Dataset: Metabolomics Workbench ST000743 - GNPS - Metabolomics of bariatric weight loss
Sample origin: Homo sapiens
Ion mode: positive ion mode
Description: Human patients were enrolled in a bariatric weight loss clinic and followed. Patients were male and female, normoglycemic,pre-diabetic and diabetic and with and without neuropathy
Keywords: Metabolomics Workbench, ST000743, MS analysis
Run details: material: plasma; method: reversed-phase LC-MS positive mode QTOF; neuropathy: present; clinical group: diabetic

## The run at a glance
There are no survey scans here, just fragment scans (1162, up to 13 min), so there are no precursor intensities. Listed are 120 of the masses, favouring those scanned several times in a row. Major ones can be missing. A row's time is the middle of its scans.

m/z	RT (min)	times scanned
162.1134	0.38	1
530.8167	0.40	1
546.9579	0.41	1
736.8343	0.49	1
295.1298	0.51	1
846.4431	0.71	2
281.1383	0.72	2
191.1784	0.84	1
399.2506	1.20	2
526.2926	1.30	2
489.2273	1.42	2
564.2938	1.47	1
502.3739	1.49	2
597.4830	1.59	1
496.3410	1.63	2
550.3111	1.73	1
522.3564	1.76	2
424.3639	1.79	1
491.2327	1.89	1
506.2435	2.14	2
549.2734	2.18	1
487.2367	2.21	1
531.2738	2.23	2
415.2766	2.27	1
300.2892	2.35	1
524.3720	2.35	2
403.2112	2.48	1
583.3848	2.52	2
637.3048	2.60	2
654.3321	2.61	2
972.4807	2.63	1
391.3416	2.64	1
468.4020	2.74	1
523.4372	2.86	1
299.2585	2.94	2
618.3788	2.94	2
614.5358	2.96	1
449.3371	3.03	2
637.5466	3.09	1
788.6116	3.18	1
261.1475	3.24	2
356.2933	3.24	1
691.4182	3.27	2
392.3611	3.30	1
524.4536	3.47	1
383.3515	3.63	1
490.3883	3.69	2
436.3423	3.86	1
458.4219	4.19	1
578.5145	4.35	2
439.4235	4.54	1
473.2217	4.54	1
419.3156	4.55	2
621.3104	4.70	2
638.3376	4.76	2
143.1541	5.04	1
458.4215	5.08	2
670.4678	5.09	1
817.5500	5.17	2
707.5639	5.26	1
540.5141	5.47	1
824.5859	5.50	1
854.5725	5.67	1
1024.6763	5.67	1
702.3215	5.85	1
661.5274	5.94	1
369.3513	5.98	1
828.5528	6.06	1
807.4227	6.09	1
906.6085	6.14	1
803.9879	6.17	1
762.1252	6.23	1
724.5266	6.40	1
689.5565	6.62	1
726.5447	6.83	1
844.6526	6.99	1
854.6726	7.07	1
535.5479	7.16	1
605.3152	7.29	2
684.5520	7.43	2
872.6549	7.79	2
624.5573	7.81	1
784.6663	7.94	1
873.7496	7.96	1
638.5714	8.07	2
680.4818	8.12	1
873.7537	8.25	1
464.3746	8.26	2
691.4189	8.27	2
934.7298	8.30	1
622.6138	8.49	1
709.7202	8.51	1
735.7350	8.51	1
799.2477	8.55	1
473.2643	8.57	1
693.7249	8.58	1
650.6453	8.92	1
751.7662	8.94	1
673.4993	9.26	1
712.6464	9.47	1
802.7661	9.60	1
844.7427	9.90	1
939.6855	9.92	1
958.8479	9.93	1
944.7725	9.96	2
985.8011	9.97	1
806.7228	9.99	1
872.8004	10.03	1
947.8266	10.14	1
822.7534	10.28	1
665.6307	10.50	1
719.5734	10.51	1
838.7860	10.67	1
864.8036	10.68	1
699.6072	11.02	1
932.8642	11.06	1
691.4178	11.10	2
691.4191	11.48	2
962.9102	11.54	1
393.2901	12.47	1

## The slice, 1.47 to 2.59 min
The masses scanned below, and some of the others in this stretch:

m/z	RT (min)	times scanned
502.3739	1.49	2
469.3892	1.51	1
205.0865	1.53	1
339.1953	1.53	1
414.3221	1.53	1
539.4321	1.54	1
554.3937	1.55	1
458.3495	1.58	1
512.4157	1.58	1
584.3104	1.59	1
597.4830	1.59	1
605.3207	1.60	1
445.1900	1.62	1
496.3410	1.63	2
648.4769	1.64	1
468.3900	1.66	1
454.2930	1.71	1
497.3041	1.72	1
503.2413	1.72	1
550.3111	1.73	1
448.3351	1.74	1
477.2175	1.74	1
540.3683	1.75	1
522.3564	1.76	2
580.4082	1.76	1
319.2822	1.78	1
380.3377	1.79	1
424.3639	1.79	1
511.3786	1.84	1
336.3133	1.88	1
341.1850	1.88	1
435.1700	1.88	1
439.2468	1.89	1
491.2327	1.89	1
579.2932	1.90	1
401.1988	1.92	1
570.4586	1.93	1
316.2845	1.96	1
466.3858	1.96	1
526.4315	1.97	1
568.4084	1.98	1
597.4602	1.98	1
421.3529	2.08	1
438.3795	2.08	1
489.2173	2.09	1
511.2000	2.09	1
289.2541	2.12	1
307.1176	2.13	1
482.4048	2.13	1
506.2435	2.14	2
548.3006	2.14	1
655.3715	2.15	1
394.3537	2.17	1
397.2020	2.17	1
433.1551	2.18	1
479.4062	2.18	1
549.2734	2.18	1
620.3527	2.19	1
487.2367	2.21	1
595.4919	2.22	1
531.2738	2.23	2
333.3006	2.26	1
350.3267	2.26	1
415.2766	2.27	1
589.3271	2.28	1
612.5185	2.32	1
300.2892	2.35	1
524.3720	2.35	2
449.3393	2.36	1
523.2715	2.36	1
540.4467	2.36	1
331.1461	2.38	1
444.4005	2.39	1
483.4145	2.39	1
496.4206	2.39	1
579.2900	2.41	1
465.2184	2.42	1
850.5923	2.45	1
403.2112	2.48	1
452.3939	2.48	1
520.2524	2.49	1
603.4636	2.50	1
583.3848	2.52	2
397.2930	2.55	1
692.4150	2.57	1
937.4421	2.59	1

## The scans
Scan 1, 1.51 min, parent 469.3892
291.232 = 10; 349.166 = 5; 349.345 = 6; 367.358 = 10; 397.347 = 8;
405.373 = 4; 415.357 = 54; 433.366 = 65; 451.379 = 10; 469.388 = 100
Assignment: Ion C28H53O5+, likely [M+H]+ of C28H52O5; structure open. Confidence 0.88.
Peak formulas, by exact mass:
  m/z 469.388 C28H53O5+ (precursor)
  m/z 451.379 C28H51O4+ loss of H2O
  m/z 433.366 C28H49O3+ loss of 2 H2O
  m/z 415.357 C28H47O2+ loss of 3 H2O
  m/z 405.373 C27H49O2+ loss of CH2O2 + H2O
  m/z 397.347 C28H45O+
  m/z 367.358 C24H47O2+ loss of C4H6O3
  m/z 349.345 C24H45O+ loss of C4H8O4

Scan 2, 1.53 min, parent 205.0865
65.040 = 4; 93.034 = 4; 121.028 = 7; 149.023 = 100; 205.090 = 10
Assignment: [M+H-H2O]+ of C12H14O4; best candidate, uncertain: Monobutyl phthalate, CCCCOC(=O)c1ccccc1C(=O)O. Confidence 0.60.
Peak formulas, by exact mass:
  m/z 149.023 C8H5O3+ loss of C4H8
  m/z 121.028 C7H5O2+ loss of C5H8O
Chance of each structure for C12H14O4 [M+H-H2O]+:
  Monobutyl phthalate, CCCCOC(=O)c1ccccc1C(=O)O 60%
  not listed 40%

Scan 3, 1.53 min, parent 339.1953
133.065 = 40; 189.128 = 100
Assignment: The ion is C22H27O3+. Confidence 0.99.
Peak formulas, by exact mass:
  m/z 189.128 C13H17O+ loss of C9H10O2
  m/z 133.065 C9H9O+

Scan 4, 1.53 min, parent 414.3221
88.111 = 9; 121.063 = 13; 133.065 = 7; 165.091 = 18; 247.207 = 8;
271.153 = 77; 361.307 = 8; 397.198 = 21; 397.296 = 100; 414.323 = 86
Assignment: Mass differences fit NH3 to 397.296. Formula candidates: C23H44NO5+ 0.90. Under C23H44NO5+: peaks explained: 397.296 C23H41O5+, 271.153 C14H23O5+, 165.091 C10H13O2+, 133.065 C9H9O+. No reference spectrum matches.

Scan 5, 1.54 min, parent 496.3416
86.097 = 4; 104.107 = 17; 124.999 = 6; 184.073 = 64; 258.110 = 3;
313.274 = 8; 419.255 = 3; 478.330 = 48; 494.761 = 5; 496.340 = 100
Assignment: [M+H]+ of LPC 16:0, C24H50NO7P (rule-based lipid annotation).
Peak formulas, by exact mass:
  m/z 496.340 C24H51NO7P+ (precursor)
  m/z 478.330 C24H49NO6P+ loss of H2O
  m/z 419.255 C21H40O6P+
  m/z 313.274 C19H37O3+ loss of C5H14NO4P
  m/z 258.110 C8H21NO6P+
  m/z 184.073 C5H15NO4P+
  m/z 124.999 C2H6O4P+
  m/z 104.107 C5H14NO+

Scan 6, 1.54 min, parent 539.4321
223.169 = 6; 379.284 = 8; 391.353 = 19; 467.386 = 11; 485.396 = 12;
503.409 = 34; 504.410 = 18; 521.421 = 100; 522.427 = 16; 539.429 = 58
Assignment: Ion C32H59O6+, likely [M+H]+ of C32H58O6; structure open. Confidence 0.71.
Peak formulas, by exact mass:
  m/z 539.429 C32H59O6+ (precursor)
  m/z 521.421 C32H57O5+ loss of H2O
  m/z 503.409 C32H55O4+ loss of 2 H2O
  m/z 485.396 C32H53O3+ loss of 3 H2O
  m/z 467.386 C32H51O2+
  m/z 379.284 C23H39O4+ loss of C9H20O2
  m/z 223.169 C14H23O2+
Chance of each structure for C32H58O6 [M+H]+:
  13,20-dioxodotriacontanedioic acid, O=C(O)CCCCCCCCCCCC(=O)CCCCCCC(=O)CCCCCCCCCCCC(=O)O 11%
  not listed 89%

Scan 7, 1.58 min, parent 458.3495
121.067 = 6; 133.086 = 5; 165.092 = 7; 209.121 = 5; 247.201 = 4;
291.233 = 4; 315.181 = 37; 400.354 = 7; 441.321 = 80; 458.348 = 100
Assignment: Ion C25H48NO6+, likely [M+NH4]+ of C25H44O6; structure open. Confidence 0.96.
Peak formulas, by exact mass:
  m/z 458.348 C25H48NO6+ (precursor)
  m/z 441.321 C25H45O6+ loss of NH3
  m/z 315.181 C16H27O6+ loss of C9H21N
Chance of each structure for C25H44O6 [M+NH4]+:
  CCCCCCC(C)(C)c1ccc(OCCOCCOCCOCCOCCO)cc1 50%
  CCCCCCCCCc1ccc(OCCOCCOCCOCCOCCO)cc1 6%
  CCC(C)CCC(CC)c1ccc(OCCOCCOCCOCCOCCO)cc1 4%
  CCCCCC(C)(CC)c1ccc(OCCOCCOCCOCCOCCO)cc1 4%
  not listed 36%

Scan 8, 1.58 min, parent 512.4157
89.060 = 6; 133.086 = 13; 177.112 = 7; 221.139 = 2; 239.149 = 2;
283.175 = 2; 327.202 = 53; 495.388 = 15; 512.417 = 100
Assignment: Ion C26H58NO8+, likely [M+NH4]+ of C26H54O8; structure open. Confidence 0.97. Class: Organooxygen compounds.
Peak formulas, by exact mass:
  m/z 512.417 C26H58NO8+ (precursor)
  m/z 495.388 C26H55O8+ loss of NH3
  m/z 327.202 C14H31O8+ loss of C12H27N
  m/z 177.112 C8H17O4+
  m/z 133.086 C6H13O3+
  m/z 89.060 C4H9O2+
Chance of each structure for C26H54O8 [M+NH4]+:
  Dodecylheptaglycol, CCCCCCCCCCCCOCCOCCOCCOCCOCCOCCOCCO 18%
  CCCCCCCCCCC(C)OCCOCCOCCOCCOCCOCCOCCO (in silico) 7%
  CCCCCCCC(CCCC)OCCOCCOCCOCCOCCOCCOCCO 6%
  not listed 69%

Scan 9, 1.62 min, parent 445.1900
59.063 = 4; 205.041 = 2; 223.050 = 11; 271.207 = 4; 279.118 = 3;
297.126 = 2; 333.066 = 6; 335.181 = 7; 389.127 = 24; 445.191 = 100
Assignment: Mass differences fit C4H8 to 389.127. Formula: undetermined. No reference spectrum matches.

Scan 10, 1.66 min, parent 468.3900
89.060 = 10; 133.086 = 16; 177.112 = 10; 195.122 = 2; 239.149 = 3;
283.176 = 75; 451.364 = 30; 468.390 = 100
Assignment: Ion C24H54NO7+, likely [M+NH4]+ of C24H50O7; structure open. Confidence 0.98. Class: Organooxygen compounds.
Peak formulas, by exact mass:
  m/z 468.390 C24H54NO7+ (precursor)
  m/z 451.364 C24H51O7+ loss of NH3
  m/z 283.176 C12H27O7+ loss of C12H27N
Chance of each structure for C24H50O7 [M+NH4]+:
  Hexaethylene glycol monododecyl ether, CCCCCCCCCCCCOCCOCCOCCOCCOCCOCCO 45%
  CCCCCCCCCCC(C)OCCOCCOCCOCCOCCOCCO (in silico) 4%
  CCCCCCCC(CCCC)OCCOCCOCCOCCOCCOCCO 3%
  not listed 48%

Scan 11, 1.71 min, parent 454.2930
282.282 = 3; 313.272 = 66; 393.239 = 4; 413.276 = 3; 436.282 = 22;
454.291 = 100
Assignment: Lipid: LPE 16:0 (C21H44NO7P, [M+H]+).
Peak formulas, by exact mass:
  m/z 454.291 C21H45NO7P+ (precursor)
  m/z 436.282 C21H43NO6P+ loss of H2O
  m/z 393.239 C19H38O6P+ loss of C2H7NO
  m/z 313.272 C19H37O3+ loss of C2H8NO4P

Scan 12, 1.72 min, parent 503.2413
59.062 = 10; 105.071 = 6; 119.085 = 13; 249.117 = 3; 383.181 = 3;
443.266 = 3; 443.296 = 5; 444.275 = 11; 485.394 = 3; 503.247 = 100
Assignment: Fragments with one fitting formula: 119.085 C9H11+. Formula: undetermined. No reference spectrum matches.

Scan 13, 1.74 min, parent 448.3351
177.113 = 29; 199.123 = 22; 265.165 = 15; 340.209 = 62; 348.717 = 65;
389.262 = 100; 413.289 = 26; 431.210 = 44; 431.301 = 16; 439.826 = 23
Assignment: Mass differences fit C3H9N to 389.262. Formula: undetermined. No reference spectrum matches.

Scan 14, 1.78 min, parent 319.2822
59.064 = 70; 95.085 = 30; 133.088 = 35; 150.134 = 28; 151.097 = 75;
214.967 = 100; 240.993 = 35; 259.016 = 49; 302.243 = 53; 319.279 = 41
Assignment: Fragments with one fitting formula: 95.085 C7H11+. Formula: undetermined. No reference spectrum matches.

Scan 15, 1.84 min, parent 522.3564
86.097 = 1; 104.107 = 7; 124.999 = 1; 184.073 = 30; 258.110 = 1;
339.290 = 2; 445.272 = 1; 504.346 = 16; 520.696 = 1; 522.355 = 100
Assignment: lysophosphatidylcholine; LPC 18:1; C26H52NO7P; [M+H]+.
Peak formulas, by exact mass:
  m/z 522.355 C26H53NO7P+ (precursor)
  m/z 504.346 C26H51NO6P+ loss of H2O
  m/z 339.290 C21H39O3+ loss of C5H14NO4P
  m/z 184.073 C5H15NO4P+
  m/z 124.999 C2H6O4P+
  m/z 104.107 C5H14NO+

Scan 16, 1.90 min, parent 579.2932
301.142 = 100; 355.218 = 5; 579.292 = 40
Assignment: The ion is C32H44NaO8+. Confidence 0.97.

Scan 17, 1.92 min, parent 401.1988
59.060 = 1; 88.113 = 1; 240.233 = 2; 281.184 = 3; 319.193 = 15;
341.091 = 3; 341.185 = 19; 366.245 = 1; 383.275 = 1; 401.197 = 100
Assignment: Fragments with one fitting formula: 88.113 C5H14N+, 59.060 C2H7N2+. Formula: undetermined. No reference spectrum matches.

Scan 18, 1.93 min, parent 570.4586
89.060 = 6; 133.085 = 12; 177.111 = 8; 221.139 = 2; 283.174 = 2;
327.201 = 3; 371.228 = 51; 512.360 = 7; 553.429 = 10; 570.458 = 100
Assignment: Ion C29H64NO9+, likely [M+NH4]+ of C29H60O9; structure open. Confidence 0.96.
Peak formulas, by exact mass:
  m/z 570.458 C29H64NO9+ (precursor)
  m/z 553.429 C29H61O9+ loss of NH3
  m/z 371.228 C16H35O9+ loss of C13H29N
  m/z 327.201 C14H31O8+
  m/z 177.111 C8H17O4+
  m/z 133.085 C6H13O3+
  m/z 89.060 C4H9O2+
Chance of each structure for C29H60O9 [M+NH4]+:
  CCCCCCCCCCCC(C)OCCOCCOCCOCCOCCOCCOCCOCCO 23%
  CCCCCCCCCCCCCOCCOCCOCCOCCOCCOCCOCCOCCO 6%
  CCCCCCC(CCCCCC)OCCOCCOCCOCCOCCOCCOCCOCCO (in silico) 3%
  not listed 68%

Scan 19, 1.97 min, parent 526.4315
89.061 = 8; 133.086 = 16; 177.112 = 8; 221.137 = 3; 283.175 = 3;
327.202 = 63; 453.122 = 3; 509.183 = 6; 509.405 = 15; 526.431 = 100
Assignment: Ion C27H60NO8+, likely [M+NH4]+ of C27H56O8; structure open. Confidence 0.92.
Peak formulas, by exact mass:
  m/z 526.431 C27H60NO8+ (precursor)
  m/z 509.405 C27H57O8+ loss of NH3
  m/z 327.202 C14H31O8+ loss of C13H29N
  m/z 283.175 C12H27O7+

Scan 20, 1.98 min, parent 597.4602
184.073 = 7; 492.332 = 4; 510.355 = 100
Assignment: Formula candidates: C30H66N2O7P+ 0.10. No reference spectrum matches.

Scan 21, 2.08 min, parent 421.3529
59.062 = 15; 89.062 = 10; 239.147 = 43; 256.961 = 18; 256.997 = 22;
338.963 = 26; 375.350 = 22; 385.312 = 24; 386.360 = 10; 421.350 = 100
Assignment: The ion is C23H49O6+. This ion alone may not settle the call.

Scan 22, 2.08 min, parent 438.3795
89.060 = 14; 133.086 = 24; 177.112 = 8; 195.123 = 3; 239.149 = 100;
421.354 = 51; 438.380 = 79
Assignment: Ion C23H52NO6+, likely [M+NH4]+ of C23H48O6; structure open. Confidence 0.98. Class: Organooxygen compounds.
Peak formulas, by exact mass:
  m/z 438.380 C23H52NO6+ (precursor)
  m/z 421.354 C23H49O6+ loss of NH3
  m/z 239.149 C10H23O6+ loss of C13H29N
Chance of each structure for C23H48O6 [M+NH4]+:
  2-[2-[2-[2-(2-tridecoxyethoxy)ethoxy]ethoxy]ethoxy]ethanol, CCCCCCCCCCCCCOCCOCCOCCOCCOCCO 20%
  CCCCCCCCCCCC(C)OCCOCCOCCOCCOCCO (in silico) 8%
  CC(C)CC(C)CCCC(C)CCOCCOCCOCCOCCOCCO 3%
  not listed 69%

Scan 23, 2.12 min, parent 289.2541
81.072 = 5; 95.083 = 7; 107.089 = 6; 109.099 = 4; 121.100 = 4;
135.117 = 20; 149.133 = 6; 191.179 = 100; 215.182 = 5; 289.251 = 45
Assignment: Formula candidates: C20H33O+ 0.58. Under C20H33O+: peaks explained: 191.179 C14H23+, 149.133 C11H17+, 135.117 C10H15+. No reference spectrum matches.

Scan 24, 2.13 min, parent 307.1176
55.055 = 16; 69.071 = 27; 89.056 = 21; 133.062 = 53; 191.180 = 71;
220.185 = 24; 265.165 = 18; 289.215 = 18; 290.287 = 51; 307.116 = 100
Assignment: Fragments with one fitting formula: 69.071 C5H9+, 55.055 C4H7+. Formula: undetermined. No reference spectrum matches.

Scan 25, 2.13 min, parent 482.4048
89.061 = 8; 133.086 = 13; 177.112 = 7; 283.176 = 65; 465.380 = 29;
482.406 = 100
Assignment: Ion C25H56NO7+, likely [M+NH4]+ of C25H52O7; structure open. Confidence 0.94. Class: Organooxygen compounds.
Peak formulas, by exact mass:
  m/z 482.406 C25H56NO7+ (precursor)
  m/z 465.380 C25H53O7+ loss of NH3
  m/z 283.176 C12H27O7+ loss of C13H29N
Chance of each structure for C25H52O7 [M+NH4]+:
  CCCCCCCCCCCCCOCCOCCOCCOCCOCCOCCO 22%
  CCCCCCCCCCCC(C)OCCOCCOCCOCCOCCOCCO (in silico) 10%
  not listed 68%

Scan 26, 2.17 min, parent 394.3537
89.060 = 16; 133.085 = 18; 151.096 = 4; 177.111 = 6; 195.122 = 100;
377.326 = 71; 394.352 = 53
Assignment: Ion C21H48NO5+, likely [M+NH4]+ of C21H44O5; structure open. Confidence 0.95.
Peak formulas, by exact mass:
  m/z 394.352 C21H48NO5+ (precursor)
  m/z 377.326 C21H45O5+ loss of NH3
  m/z 195.122 C8H19O5+ loss of C13H29N
Chance of each structure for C21H44O5 [M+NH4]+:
  2-[2-[2-(2-tridecoxyethoxy)ethoxy]ethoxy]ethanol, CCCCCCCCCCCCCOCCOCCOCCOCCO 26%
  2-[2-[2-[2-(11-methyldodecoxy)ethoxy]ethoxy]ethoxy]ethanol, CC(C)CCCCCCCCCCOCCOCCOCCOCCO 3%
  not listed 71%

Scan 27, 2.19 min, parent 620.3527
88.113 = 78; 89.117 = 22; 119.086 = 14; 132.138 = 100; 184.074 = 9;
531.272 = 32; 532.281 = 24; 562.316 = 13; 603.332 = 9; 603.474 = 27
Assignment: Fragments with one fitting formula: 132.138 C7H18NO+, 119.086 C9H11+, 88.113 C5H14N+. Formula: undetermined. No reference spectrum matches.

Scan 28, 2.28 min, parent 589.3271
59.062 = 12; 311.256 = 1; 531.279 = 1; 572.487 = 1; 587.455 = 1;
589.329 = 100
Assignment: Tentative composition C35H45N2O6+. This ion alone may not settle the call.

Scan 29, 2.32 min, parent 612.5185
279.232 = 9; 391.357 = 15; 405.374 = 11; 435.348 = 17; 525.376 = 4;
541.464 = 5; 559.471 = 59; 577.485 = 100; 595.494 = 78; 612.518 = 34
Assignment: Ion C36H70NO6+, likely [M+NH4]+ of C36H66O6; structure open. Confidence 0.86.
Peak formulas, by exact mass:
  m/z 612.518 C36H70NO6+ (precursor)
  m/z 595.494 C36H67O6+ loss of NH3
  m/z 577.485 C36H65O5+ loss of H2O + NH3
  m/z 559.471 C36H63O4+ loss of 2 H2O + NH3
  m/z 541.464 C36H61O3+
  m/z 405.374 C27H49O2+
  m/z 391.357 C26H47O2+
  m/z 279.232 C18H31O2+

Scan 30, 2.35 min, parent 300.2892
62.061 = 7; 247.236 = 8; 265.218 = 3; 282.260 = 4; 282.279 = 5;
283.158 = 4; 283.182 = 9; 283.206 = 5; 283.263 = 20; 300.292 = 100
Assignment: Likely Palmitoylethanolamide, CCCCCCCCCCCCCCCC(=O)NCCO or a close isomer (C18H37NO2, [M+H]+).

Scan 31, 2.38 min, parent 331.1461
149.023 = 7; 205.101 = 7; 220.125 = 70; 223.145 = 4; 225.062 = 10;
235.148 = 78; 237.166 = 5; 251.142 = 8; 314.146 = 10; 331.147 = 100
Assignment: Formula candidates: C18H20FN2O3+ 0.62. If right, neutral C18H19FN2O3, [M+H]+. Under C18H20FN2O3+: fragments: 251.142 C18H19O+, 235.148 C15H20FO+, 149.023 C8H5O3+. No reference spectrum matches.

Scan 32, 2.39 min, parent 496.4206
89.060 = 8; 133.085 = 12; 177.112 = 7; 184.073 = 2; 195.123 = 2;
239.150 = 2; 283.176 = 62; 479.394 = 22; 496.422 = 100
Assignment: Ion C26H58NO7+, likely [M+NH4]+ of C26H54O7; structure open. Confidence 0.99.
Peak formulas, by exact mass:
  m/z 496.422 C26H58NO7+ (precursor)
  m/z 479.394 C26H55O7+ loss of NH3
  m/z 283.176 C12H27O7+

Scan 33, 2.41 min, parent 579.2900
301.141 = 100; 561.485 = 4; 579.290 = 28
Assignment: The ion is C32H44NaO8+. Confidence 0.96.

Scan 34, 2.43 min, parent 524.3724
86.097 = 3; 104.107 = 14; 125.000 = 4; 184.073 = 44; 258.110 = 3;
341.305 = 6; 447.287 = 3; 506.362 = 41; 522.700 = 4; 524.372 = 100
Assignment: Lipid: LPC 18:0 (C26H54NO7P, [M+H]+).
Peak formulas, by exact mass:
  m/z 524.372 C26H55NO7P+ (precursor)
  m/z 506.362 C26H53NO6P+ loss of H2O
  m/z 447.287 C23H44O6P+
  m/z 341.305 C21H41O3+ loss of C5H14NO4P
  m/z 258.110 C8H21NO6P+
  m/z 184.073 C5H15NO4P+
  m/z 125.000 C2H6O4P+
  m/z 104.107 C5H14NO+
  m/z 86.097 C5H12N+

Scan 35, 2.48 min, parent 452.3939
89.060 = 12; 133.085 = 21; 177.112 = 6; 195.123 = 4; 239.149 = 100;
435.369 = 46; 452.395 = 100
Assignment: Ion C24H54NO6+, likely [M+NH4]+ of C24H50O6; structure open. Confidence 0.98.
Peak formulas, by exact mass:
  m/z 452.395 C24H54NO6+ (precursor)
  m/z 435.369 C24H51O6+ loss of NH3
  m/z 239.149 C10H23O6+
  m/z 195.123 C8H19O5+
Chance of each structure for C24H50O6 [M+NH4]+:
  CCCCCCCCCCCCCCOCCOCCOCCOCCOCCO 43%
  CCCCCCCCCCCCC(C)OCCOCCOCCOCCOCCO (in silico) 5%
  not listed 52%

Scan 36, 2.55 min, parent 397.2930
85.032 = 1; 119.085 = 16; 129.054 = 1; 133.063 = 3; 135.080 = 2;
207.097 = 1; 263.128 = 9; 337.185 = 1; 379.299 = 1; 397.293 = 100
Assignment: Ion C21H42NaO5+, likely [M+Na]+ of C21H42O5; structure open. This ion alone may not settle the call. Confidence 0.89.
Peak formulas, by exact mass:
  m/z 397.293 C21H42NaO5+ (precursor)
  m/z 135.080 C9H11O+
  m/z 129.054 C6H9O3+
  m/z 119.085 C9H11+

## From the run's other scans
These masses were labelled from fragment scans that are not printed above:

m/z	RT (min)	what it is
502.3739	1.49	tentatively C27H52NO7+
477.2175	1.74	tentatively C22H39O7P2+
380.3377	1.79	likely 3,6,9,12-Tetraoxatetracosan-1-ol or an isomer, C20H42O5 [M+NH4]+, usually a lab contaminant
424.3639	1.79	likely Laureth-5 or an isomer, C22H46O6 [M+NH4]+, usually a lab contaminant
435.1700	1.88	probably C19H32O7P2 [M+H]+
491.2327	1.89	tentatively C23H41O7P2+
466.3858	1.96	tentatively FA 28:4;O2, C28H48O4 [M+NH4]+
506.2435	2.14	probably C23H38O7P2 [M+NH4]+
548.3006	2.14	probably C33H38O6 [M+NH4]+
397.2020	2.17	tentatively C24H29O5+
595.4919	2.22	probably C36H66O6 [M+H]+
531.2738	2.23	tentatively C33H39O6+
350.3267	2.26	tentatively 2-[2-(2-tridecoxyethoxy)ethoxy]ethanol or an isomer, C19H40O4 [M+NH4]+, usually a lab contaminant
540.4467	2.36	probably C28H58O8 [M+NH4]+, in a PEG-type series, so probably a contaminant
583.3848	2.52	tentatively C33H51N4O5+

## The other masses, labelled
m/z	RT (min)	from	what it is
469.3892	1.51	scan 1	probably C28H52O5 [M+H]+
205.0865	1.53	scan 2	tentatively Monobutyl phthalate, C12H14O4 [M+H-H2O]+, usually a lab contaminant
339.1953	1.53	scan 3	C22H27O3+
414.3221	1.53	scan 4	unlabelled
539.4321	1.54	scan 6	probably C32H58O6 [M+H]+
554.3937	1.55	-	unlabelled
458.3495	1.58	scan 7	probably C25H44O6 [M+NH4]+
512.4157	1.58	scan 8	probably C26H54O8 [M+NH4]+, in a PEG-type series, so probably a contaminant
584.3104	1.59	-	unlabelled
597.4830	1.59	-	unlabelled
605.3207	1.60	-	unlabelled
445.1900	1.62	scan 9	unlabelled
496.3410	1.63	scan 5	LPC 16:0, C24H50NO7P [M+H]+
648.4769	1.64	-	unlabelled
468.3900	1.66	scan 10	probably C24H50O7 [M+NH4]+, in a PEG-type series, so probably a contaminant
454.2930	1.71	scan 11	LPE 16:0, C21H44NO7P [M+H]+
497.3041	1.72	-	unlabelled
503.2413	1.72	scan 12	unlabelled
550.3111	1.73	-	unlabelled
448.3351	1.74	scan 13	unlabelled
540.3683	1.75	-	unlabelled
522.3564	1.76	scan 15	LPC 18:1, C26H52NO7P [M+H]+
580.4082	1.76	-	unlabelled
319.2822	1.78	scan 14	unlabelled
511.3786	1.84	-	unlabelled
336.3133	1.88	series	likely an ethoxylated polymer, one of a series with steps of C2H4O
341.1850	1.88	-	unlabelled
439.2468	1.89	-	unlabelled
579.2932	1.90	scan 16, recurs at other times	C32H44NaO8+ (perhaps background, or a peak's tail)
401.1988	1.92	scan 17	unlabelled
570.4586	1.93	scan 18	probably C29H60O9 [M+NH4]+, in a PEG-type series, so probably a contaminant
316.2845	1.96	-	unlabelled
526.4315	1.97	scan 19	probably C27H56O8 [M+NH4]+, in a PEG-type series, so probably a contaminant
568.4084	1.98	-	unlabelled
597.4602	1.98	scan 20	unlabelled
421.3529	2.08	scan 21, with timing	probably [M+H]+ of the molecule that gives 438.3795 (C23H48O6), in a PEG-type series, so probably a contaminant
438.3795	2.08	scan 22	probably C23H48O6 [M+NH4]+, in a PEG-type series, so probably a contaminant
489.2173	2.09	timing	probably [M+H]+ of the molecule that gives 506.2435 (C23H38O7P2)
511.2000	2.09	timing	probably [M+Na]+ of the molecule that gives 506.2435 (C23H38O7P2)
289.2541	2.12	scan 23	unlabelled
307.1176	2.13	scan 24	unlabelled
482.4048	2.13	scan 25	probably C25H52O7 [M+NH4]+, in a PEG-type series, so probably a contaminant
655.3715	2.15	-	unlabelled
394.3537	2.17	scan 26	probably C21H44O5 [M+NH4]+, in a PEG-type series, so probably a contaminant
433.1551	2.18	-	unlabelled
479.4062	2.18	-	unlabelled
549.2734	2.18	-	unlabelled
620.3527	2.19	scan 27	unlabelled
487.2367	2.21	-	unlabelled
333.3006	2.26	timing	probably [M+H]+ of the molecule that gives 350.3267 (tentatively 2-[2-(2-tridecoxyethoxy)ethoxy]ethanol or an isomer), usually a lab contaminant
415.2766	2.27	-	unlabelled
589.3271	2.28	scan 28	tentatively C35H45N2O6+
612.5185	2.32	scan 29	probably C36H66O6 [M+NH4]+
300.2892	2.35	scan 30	likely Palmitoylethanolamide or an isomer, C18H37NO2 [M+H]+
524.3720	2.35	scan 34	LPC 18:0, C26H54NO7P [M+H]+
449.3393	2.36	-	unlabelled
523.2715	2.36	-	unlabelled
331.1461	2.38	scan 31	unlabelled
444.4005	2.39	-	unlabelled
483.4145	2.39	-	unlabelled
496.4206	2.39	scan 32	probably C26H54O7 [M+NH4]+, in a PEG-type series, so probably a contaminant
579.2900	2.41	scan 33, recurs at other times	C32H44NaO8+ (perhaps background, or a peak's tail)
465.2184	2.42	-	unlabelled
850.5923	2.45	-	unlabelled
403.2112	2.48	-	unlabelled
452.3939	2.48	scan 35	probably C24H50O6 [M+NH4]+, in a PEG-type series, so probably a contaminant
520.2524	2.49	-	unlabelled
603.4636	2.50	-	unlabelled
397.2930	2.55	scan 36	probably C21H42O5 [M+Na]+
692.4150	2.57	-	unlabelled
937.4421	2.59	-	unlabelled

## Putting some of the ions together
- At 2.08 min, 2 masses probably come from one molecule, C23H48O6, in a PEG-type series, so probably a contaminant: 438.3795 [M+NH4]+ and 421.3529 [M+H]+.
- At 2.14 min, 3 masses probably come from one molecule, C23H38O7P2: 506.2435 [M+NH4]+, 489.2173 [M+H]+ and 511.2000 [M+Na]+.
- At 2.26 min, 2 masses probably come from one molecule, tentatively 2-[2-(2-tridecoxyethoxy)ethoxy]ethanol or an isomer (C19H40O4), usually a lab contaminant: 350.3267 [M+NH4]+ and 333.3006 [M+H]+.